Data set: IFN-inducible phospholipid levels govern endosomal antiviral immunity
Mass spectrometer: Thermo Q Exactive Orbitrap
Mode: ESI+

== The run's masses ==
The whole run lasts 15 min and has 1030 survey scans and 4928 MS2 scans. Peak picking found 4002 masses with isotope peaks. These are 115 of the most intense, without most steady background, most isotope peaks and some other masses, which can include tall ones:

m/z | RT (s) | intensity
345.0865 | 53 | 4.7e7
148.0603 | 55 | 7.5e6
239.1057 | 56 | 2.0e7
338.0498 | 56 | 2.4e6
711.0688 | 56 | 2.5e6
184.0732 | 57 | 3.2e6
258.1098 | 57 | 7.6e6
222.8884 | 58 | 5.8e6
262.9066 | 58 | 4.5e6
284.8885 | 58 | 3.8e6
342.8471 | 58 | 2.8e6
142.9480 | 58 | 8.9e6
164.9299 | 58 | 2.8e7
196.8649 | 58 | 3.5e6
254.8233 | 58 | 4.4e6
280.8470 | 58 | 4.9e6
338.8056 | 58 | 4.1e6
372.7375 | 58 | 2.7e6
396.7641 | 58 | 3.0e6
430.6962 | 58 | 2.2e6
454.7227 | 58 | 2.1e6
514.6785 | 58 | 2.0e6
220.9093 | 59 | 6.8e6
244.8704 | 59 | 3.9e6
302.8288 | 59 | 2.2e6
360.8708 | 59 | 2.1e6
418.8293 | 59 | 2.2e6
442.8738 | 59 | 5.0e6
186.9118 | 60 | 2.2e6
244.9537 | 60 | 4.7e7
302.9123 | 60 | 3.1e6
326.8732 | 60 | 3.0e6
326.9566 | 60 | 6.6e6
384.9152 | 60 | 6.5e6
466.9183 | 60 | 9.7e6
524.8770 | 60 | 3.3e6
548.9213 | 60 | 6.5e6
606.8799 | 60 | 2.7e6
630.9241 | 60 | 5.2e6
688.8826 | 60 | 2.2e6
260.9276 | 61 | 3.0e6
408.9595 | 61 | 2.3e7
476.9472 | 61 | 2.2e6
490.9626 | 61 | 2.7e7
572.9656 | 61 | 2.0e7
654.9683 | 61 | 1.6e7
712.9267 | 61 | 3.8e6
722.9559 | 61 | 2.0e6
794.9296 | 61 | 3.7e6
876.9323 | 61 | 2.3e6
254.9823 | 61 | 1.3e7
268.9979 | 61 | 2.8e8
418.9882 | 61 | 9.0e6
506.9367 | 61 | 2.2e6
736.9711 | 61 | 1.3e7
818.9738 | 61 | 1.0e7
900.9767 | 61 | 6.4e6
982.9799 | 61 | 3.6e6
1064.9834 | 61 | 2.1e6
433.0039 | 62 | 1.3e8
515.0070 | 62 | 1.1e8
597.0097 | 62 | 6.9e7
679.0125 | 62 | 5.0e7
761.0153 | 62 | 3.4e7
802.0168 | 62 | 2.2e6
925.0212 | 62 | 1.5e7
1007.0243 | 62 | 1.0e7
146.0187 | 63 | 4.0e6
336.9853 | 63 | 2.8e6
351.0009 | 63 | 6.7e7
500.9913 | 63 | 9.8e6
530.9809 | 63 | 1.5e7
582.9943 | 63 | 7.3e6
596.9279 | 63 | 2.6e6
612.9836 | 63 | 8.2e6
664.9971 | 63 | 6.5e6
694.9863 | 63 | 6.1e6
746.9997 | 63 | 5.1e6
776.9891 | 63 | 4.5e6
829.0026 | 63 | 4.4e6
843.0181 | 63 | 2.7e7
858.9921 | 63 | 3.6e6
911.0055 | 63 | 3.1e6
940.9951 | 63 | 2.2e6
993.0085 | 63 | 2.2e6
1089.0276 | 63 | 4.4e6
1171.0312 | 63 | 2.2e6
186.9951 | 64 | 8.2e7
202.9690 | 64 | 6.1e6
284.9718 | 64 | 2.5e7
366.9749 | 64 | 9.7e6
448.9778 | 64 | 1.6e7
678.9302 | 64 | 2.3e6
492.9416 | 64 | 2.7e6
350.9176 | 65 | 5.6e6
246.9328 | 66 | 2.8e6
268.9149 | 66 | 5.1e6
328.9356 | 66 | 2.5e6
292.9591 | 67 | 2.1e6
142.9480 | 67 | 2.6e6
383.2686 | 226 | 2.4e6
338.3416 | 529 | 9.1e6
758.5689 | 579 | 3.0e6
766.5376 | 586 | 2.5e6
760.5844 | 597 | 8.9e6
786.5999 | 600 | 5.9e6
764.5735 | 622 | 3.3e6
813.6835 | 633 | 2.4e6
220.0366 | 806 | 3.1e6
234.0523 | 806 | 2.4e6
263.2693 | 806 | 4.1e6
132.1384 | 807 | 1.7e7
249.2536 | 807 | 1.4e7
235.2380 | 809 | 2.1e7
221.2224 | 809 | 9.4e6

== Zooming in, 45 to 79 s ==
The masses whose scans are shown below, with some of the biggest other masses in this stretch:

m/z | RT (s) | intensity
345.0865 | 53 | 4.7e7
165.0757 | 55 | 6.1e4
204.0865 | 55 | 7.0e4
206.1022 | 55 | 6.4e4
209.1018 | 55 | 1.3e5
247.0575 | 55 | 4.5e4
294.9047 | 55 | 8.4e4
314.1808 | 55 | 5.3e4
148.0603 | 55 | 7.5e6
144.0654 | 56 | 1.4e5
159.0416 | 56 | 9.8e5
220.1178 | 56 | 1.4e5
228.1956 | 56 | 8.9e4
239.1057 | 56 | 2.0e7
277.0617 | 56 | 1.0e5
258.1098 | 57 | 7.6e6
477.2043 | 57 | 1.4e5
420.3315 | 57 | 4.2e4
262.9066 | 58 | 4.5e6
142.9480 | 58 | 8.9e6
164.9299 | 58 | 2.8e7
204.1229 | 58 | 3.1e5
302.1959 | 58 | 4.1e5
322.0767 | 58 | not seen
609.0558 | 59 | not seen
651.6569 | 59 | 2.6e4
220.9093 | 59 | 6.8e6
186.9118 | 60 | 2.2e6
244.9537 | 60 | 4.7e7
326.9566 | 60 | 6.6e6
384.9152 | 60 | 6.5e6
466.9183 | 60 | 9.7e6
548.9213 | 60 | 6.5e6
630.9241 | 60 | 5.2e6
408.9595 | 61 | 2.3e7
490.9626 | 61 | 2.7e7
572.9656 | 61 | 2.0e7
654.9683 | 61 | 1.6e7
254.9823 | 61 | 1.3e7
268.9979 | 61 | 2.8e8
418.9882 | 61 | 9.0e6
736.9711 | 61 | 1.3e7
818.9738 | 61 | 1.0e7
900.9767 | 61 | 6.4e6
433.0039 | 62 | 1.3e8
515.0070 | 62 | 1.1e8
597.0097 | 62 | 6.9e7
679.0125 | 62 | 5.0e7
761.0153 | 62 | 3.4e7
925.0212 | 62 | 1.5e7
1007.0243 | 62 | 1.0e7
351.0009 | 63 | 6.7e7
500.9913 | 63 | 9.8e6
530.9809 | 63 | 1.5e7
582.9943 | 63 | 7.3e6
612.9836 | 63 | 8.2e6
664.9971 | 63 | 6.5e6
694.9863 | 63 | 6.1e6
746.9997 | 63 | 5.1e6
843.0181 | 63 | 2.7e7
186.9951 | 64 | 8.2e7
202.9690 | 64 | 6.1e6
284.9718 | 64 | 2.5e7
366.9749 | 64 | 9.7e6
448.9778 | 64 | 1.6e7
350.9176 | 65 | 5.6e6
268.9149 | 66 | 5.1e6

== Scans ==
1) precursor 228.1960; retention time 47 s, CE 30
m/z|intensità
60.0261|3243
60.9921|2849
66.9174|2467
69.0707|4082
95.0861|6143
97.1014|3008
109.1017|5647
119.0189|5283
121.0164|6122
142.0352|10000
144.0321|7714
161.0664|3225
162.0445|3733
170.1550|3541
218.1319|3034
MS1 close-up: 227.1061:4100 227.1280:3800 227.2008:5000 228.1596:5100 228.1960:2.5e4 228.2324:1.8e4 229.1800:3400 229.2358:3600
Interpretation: Ion formula C13H26NO2+; adduct and structure open. A better scan would help confirm this. Much of the strong signal is not assigned to this ion. The spectrum may be mixed.

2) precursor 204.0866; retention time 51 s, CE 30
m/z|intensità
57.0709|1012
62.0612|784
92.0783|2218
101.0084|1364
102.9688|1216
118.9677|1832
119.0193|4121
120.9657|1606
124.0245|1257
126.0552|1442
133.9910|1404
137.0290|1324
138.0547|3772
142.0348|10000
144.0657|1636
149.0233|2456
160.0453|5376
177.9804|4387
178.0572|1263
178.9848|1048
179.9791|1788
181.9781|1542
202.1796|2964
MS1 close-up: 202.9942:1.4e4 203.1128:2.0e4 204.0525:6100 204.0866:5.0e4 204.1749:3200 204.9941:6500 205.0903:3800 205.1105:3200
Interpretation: Ion formula C8H14NO5+; adduct and structure open. A better scan would help confirm this. Much of the strong signal is not assigned to this ion.

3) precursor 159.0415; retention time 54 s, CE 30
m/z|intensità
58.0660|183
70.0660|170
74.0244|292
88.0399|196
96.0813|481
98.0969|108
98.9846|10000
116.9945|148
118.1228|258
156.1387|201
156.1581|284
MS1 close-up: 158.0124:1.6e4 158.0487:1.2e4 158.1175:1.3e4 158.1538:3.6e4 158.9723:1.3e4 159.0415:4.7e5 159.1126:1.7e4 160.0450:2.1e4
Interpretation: Ion formula probably C3H12O5P+.
Peak formulas, by exact mass:
98.9846 = H4O4P+ (loss of C3H8O)

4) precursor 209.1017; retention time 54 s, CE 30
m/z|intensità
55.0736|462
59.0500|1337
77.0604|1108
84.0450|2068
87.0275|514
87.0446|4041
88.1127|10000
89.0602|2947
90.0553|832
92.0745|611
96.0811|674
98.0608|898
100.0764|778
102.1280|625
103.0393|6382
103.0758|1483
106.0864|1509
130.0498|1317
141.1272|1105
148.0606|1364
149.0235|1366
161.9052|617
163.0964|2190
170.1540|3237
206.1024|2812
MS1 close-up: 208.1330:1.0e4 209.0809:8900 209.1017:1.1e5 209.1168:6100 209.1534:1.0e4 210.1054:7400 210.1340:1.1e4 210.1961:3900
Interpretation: Ion formula probably C8H17O6+. This spectrum alone may not be enough to confirm it. Much of the strong signal is not assigned to this ion.

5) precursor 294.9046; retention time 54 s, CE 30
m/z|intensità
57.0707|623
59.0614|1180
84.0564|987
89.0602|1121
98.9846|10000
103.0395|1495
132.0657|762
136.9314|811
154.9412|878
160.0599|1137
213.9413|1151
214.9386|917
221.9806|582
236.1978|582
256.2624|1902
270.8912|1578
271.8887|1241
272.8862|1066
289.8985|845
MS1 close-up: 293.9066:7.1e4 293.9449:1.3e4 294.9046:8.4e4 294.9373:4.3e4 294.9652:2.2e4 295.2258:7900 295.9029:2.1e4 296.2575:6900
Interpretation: Fragments with one fitting formula: 89.0602 C4H9O2+, 57.0707 C4H9+. No formula scored well. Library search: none. The spectrum may be mixed.

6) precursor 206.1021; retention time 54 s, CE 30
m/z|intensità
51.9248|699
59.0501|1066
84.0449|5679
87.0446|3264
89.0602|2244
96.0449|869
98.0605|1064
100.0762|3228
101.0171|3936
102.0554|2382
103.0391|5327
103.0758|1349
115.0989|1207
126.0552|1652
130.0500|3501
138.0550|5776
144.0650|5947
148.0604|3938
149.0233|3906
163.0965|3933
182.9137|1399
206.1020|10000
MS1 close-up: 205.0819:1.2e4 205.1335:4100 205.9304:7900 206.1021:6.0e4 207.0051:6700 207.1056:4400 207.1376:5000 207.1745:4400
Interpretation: Ion C8H16NO5+, likely [M+H]+ of C8H15NO5; structure open.
Peak formulas, by exact mass:
59.0501 = C3H7O+
84.0449 = C4H6NO+
87.0446 = C4H7O2+
89.0602 = C4H9O2+
96.0449 = C5H6NO+
98.0605 = C5H8NO+
100.0762 = C5H10NO+
102.0554 = C4H8NO2+
103.0391 = C4H7O3+
103.0758 = C5H11O2+
126.0552 = C6H8NO2+
130.0500 = C5H8NO3+ (loss of C3H8O2)
138.0550 = C7H8NO2+
148.0604 = C5H10NO4+ (loss of C3H6O)
163.0965 = C7H15O4+ (loss of HNCO)
206.1020 = C8H16NO5+ (precursor)
Structure candidates for C8H15NO5 [M+H]+, most likely first:
18% CC(CO)NC(CCC(=O)O)C(=O)O
6% 4-amino-5-(2-methoxyethoxy)-5-oxopentanoic acid, COCCOC(=O)C(N)CCC(=O)O
4% 2-amino-5-(2-methoxyethoxy)-5-oxopentanoic acid, COCCOC(=O)CCC(N)C(=O)O
72% not listed

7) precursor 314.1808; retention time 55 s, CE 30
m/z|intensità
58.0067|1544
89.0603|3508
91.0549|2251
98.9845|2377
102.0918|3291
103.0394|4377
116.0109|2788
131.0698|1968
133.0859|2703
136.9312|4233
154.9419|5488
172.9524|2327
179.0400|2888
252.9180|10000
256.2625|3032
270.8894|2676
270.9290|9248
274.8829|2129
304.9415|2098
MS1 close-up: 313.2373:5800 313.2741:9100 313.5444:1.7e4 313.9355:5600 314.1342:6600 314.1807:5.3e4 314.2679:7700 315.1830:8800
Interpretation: Fragments with one fitting formula: 103.0394 C4H7O3+, 102.0918 C5H12NO+, 91.0549 C7H7+, 89.0603 C4H9O2+. Commonly read as 91.0549 (benzyl or tropylium), 89.0603 (polyethylene glycol unit), though other structures fit. No formula scored well. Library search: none.

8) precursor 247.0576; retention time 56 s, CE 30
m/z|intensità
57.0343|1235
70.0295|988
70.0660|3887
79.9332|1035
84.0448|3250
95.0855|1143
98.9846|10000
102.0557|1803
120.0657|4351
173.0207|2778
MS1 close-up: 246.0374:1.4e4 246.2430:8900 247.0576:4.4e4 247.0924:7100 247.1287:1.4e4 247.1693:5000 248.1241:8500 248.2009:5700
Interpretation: Fragments with one fitting formula: 120.0657 C4H10NO3+, 102.0557 C4H8NO2+, 95.0855 C7H11+, 84.0448 C4H6NO+, 70.0295 C3H4NO+, 57.0343 C3H5O+. Commonly read as 84.0448 (glutamate or glutamine fragment), though other structures fit. No formula scored well. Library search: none.

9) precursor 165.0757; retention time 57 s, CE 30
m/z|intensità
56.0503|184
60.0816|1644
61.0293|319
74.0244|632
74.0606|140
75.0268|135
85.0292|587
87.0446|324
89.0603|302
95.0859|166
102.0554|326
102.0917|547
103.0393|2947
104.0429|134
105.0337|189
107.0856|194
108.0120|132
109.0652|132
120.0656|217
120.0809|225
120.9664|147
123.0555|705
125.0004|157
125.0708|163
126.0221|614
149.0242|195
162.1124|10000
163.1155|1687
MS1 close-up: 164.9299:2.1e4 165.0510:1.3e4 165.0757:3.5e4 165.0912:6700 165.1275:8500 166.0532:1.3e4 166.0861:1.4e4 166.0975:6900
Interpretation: Ion formula probably C6H13O5+. Much of the strong signal is not assigned to this ion. The spectrum may be mixed.

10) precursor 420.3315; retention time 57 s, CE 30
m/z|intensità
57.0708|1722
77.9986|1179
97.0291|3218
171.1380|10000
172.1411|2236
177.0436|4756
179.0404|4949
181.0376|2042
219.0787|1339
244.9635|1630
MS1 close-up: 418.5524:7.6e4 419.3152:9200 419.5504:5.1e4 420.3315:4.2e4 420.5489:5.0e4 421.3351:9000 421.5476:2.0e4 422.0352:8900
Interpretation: Ion formula probably C22H46NO6+. The spectrum may be mixed.

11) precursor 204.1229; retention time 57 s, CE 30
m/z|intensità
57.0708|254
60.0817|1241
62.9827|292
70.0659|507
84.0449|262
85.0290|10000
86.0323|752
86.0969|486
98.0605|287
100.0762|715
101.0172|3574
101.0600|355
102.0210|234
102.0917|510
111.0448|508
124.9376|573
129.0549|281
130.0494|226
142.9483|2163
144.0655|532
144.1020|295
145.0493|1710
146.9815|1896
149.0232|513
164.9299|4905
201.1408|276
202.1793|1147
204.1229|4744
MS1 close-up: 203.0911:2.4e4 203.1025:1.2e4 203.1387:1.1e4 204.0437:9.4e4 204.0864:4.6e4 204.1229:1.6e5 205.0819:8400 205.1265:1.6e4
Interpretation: Tentatively Acetylcarnitine, CC(=O)OC(CC(=O)O)C[N+](C)(C)C (C9H18NO4, [M]+).

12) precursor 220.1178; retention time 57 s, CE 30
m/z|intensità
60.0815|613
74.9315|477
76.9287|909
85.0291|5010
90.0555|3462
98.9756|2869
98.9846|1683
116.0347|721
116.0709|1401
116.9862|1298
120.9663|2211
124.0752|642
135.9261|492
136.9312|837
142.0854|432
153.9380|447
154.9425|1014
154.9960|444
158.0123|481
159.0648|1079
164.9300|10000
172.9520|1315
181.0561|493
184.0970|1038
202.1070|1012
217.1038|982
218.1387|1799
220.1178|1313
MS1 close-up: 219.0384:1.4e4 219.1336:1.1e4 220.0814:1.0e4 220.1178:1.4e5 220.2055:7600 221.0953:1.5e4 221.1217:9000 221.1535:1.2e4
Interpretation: Ion formula probably C9H18NO5+. Much of the strong signal is not assigned to this ion.

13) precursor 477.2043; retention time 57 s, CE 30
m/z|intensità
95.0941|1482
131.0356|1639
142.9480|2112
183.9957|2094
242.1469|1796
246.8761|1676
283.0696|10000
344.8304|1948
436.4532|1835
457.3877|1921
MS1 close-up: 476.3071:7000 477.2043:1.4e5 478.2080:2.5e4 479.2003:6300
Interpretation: Ion formula probably C16H37N4O8S2+. This ion alone may not settle the call.

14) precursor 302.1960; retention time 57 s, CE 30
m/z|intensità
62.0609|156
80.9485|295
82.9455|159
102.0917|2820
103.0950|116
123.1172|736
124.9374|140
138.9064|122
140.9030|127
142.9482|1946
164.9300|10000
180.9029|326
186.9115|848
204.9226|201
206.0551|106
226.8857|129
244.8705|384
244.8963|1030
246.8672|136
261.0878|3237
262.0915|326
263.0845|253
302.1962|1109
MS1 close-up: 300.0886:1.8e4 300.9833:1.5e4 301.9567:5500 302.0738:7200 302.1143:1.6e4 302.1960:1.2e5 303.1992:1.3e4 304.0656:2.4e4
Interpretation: Fragments with one fitting formula: 123.1172 C9H15+, 102.0917 C5H12NO+. No formula scored well. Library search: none.

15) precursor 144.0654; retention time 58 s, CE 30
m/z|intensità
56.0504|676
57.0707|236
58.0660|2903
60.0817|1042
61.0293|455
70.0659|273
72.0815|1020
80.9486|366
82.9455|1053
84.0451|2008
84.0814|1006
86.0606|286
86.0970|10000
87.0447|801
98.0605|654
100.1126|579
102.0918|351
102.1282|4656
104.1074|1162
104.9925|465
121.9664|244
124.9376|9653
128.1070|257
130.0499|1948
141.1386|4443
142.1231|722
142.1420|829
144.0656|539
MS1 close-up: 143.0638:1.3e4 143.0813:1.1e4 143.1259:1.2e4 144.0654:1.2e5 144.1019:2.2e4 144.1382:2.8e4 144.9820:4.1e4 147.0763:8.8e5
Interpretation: Comes out with scan 2, which has this ion among its fragments, so it may be a piece broken off in the ion source. Without that clue: Ion formula probably C6H10NO3+. This spectrum alone may not be enough to confirm it. Much of the strong signal is not assigned to this ion.

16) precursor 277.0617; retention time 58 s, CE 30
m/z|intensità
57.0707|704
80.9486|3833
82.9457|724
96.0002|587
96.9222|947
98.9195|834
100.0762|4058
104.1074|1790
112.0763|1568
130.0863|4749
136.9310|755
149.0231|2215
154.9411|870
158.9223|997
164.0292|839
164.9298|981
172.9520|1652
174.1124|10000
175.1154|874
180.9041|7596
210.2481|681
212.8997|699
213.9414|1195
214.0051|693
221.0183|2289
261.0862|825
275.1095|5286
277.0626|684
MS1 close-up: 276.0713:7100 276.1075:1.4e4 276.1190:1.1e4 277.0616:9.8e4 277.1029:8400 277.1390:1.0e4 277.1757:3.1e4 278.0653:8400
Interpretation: Ion formula C8H18KN2O4S+; adduct and structure open. This ion alone may not settle the call.

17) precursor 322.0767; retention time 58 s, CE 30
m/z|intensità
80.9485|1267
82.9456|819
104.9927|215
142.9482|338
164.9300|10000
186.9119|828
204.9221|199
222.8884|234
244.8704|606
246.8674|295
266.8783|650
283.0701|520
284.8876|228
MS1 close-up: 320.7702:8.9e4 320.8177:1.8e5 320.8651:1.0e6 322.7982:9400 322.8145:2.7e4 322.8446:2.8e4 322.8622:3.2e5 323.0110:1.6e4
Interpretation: Ion formula C11H16NO10+; adduct and structure open. A better scan would help confirm this. Much of the strong signal is not assigned to this ion.

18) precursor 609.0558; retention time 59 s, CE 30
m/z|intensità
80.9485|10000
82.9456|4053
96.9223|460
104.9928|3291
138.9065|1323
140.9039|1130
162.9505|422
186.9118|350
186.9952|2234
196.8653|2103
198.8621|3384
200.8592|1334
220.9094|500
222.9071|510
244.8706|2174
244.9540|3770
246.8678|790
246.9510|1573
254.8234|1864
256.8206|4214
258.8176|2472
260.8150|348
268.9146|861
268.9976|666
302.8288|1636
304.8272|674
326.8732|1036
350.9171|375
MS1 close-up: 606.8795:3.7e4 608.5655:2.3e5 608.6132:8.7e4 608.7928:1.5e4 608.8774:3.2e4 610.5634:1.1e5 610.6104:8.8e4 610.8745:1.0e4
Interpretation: Reads as inorganic or metal-containing ion.

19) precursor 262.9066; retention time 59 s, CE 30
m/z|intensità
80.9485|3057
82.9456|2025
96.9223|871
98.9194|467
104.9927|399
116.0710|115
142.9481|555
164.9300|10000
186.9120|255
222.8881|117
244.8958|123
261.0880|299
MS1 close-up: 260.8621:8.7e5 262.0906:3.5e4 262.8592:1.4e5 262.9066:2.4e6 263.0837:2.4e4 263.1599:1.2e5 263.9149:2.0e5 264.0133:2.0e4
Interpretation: Reads as inorganic or metal-containing ion.

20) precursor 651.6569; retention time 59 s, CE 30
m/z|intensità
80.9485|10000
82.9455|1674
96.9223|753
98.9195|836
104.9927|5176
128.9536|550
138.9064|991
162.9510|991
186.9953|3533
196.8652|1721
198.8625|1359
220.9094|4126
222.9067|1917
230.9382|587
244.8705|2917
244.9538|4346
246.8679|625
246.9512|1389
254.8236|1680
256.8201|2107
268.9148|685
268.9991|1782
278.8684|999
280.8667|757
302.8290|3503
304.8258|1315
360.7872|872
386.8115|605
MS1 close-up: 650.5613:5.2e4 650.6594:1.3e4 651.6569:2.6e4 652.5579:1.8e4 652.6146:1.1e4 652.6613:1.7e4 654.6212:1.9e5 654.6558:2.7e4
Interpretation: Reads as inorganic or metal-containing ion.

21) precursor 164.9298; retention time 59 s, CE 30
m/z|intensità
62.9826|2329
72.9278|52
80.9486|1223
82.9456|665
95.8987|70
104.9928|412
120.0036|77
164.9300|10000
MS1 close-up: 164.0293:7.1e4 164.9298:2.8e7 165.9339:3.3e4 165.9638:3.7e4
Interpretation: Reads as inorganic or metal-containing ion.

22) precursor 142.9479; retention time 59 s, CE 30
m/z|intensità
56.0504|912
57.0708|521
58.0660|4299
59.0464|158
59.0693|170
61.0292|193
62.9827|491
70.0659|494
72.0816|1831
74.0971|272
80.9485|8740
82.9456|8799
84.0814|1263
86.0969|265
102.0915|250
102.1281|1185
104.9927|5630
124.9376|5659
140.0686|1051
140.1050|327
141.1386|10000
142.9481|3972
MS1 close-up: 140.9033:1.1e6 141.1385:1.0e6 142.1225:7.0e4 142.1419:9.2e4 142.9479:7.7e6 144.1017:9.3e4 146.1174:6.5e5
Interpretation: Losses from the precursor: H2O to 124.9376. No formula scored well. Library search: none.

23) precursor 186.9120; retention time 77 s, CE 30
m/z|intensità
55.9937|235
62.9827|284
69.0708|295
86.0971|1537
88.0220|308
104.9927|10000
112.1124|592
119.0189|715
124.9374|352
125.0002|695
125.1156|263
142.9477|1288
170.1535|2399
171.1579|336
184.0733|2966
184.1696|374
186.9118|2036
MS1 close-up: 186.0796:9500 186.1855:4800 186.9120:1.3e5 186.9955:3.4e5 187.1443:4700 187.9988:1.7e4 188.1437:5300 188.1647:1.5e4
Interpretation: No formula scored well. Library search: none. The spectrum may be mixed.

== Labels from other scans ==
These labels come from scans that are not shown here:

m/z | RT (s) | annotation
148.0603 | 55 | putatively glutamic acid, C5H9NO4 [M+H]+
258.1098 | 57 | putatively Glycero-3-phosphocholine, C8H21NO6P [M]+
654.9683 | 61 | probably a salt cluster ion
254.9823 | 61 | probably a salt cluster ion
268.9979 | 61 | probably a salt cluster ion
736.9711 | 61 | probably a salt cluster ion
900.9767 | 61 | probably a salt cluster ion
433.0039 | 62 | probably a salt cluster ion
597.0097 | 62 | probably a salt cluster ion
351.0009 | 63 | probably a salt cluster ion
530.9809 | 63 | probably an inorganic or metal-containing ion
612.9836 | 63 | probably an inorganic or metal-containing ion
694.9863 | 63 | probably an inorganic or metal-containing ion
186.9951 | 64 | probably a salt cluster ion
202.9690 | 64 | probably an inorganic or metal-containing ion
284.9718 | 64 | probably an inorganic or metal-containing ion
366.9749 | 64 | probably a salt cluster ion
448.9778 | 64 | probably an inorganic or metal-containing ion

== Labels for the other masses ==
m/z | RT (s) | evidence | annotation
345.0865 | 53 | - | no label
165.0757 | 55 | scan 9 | tentatively C6H13O5+ (the spectrum may be mixed)
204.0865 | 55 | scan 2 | probably C8H14NO5+ (the spectrum may be mixed)
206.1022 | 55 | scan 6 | probably C8H15NO5 [M+H]+
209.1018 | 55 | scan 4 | tentatively C8H17O6+ (the spectrum may be mixed)
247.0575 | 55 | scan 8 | no label
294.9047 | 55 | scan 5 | no label
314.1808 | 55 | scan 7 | no label
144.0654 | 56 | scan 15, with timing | C6H10NO3+, probably an in-source fragment of the molecule that gives 204.0865 (C8H14NO5+)
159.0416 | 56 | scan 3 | tentatively C3H12O5P+
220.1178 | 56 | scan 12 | tentatively C9H18NO5+ (the spectrum may be mixed)
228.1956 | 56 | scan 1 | probably C13H26NO2+ (the spectrum may be mixed)
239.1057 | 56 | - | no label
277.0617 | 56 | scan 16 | probably C8H18KN2O4S+
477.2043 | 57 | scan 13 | tentatively C16H37N4O8S2+
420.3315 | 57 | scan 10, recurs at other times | tentatively C22H46NO6+ (the spectrum may be mixed) (perhaps background, or a peak's tail)
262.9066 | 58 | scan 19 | probably an inorganic or metal-containing ion
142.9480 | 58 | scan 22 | no label
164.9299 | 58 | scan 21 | probably an inorganic or metal-containing ion
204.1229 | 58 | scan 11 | tentatively Acetylcarnitine, C9H18NO4 [M]+
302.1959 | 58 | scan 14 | no label
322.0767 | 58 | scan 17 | probably C11H16NO10+ (the spectrum may be mixed) (not in the survey scan, so doubtful)
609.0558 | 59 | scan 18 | probably an inorganic or metal-containing ion (not in the survey scan, so doubtful)
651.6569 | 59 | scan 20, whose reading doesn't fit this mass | no label
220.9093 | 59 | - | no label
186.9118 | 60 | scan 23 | no label
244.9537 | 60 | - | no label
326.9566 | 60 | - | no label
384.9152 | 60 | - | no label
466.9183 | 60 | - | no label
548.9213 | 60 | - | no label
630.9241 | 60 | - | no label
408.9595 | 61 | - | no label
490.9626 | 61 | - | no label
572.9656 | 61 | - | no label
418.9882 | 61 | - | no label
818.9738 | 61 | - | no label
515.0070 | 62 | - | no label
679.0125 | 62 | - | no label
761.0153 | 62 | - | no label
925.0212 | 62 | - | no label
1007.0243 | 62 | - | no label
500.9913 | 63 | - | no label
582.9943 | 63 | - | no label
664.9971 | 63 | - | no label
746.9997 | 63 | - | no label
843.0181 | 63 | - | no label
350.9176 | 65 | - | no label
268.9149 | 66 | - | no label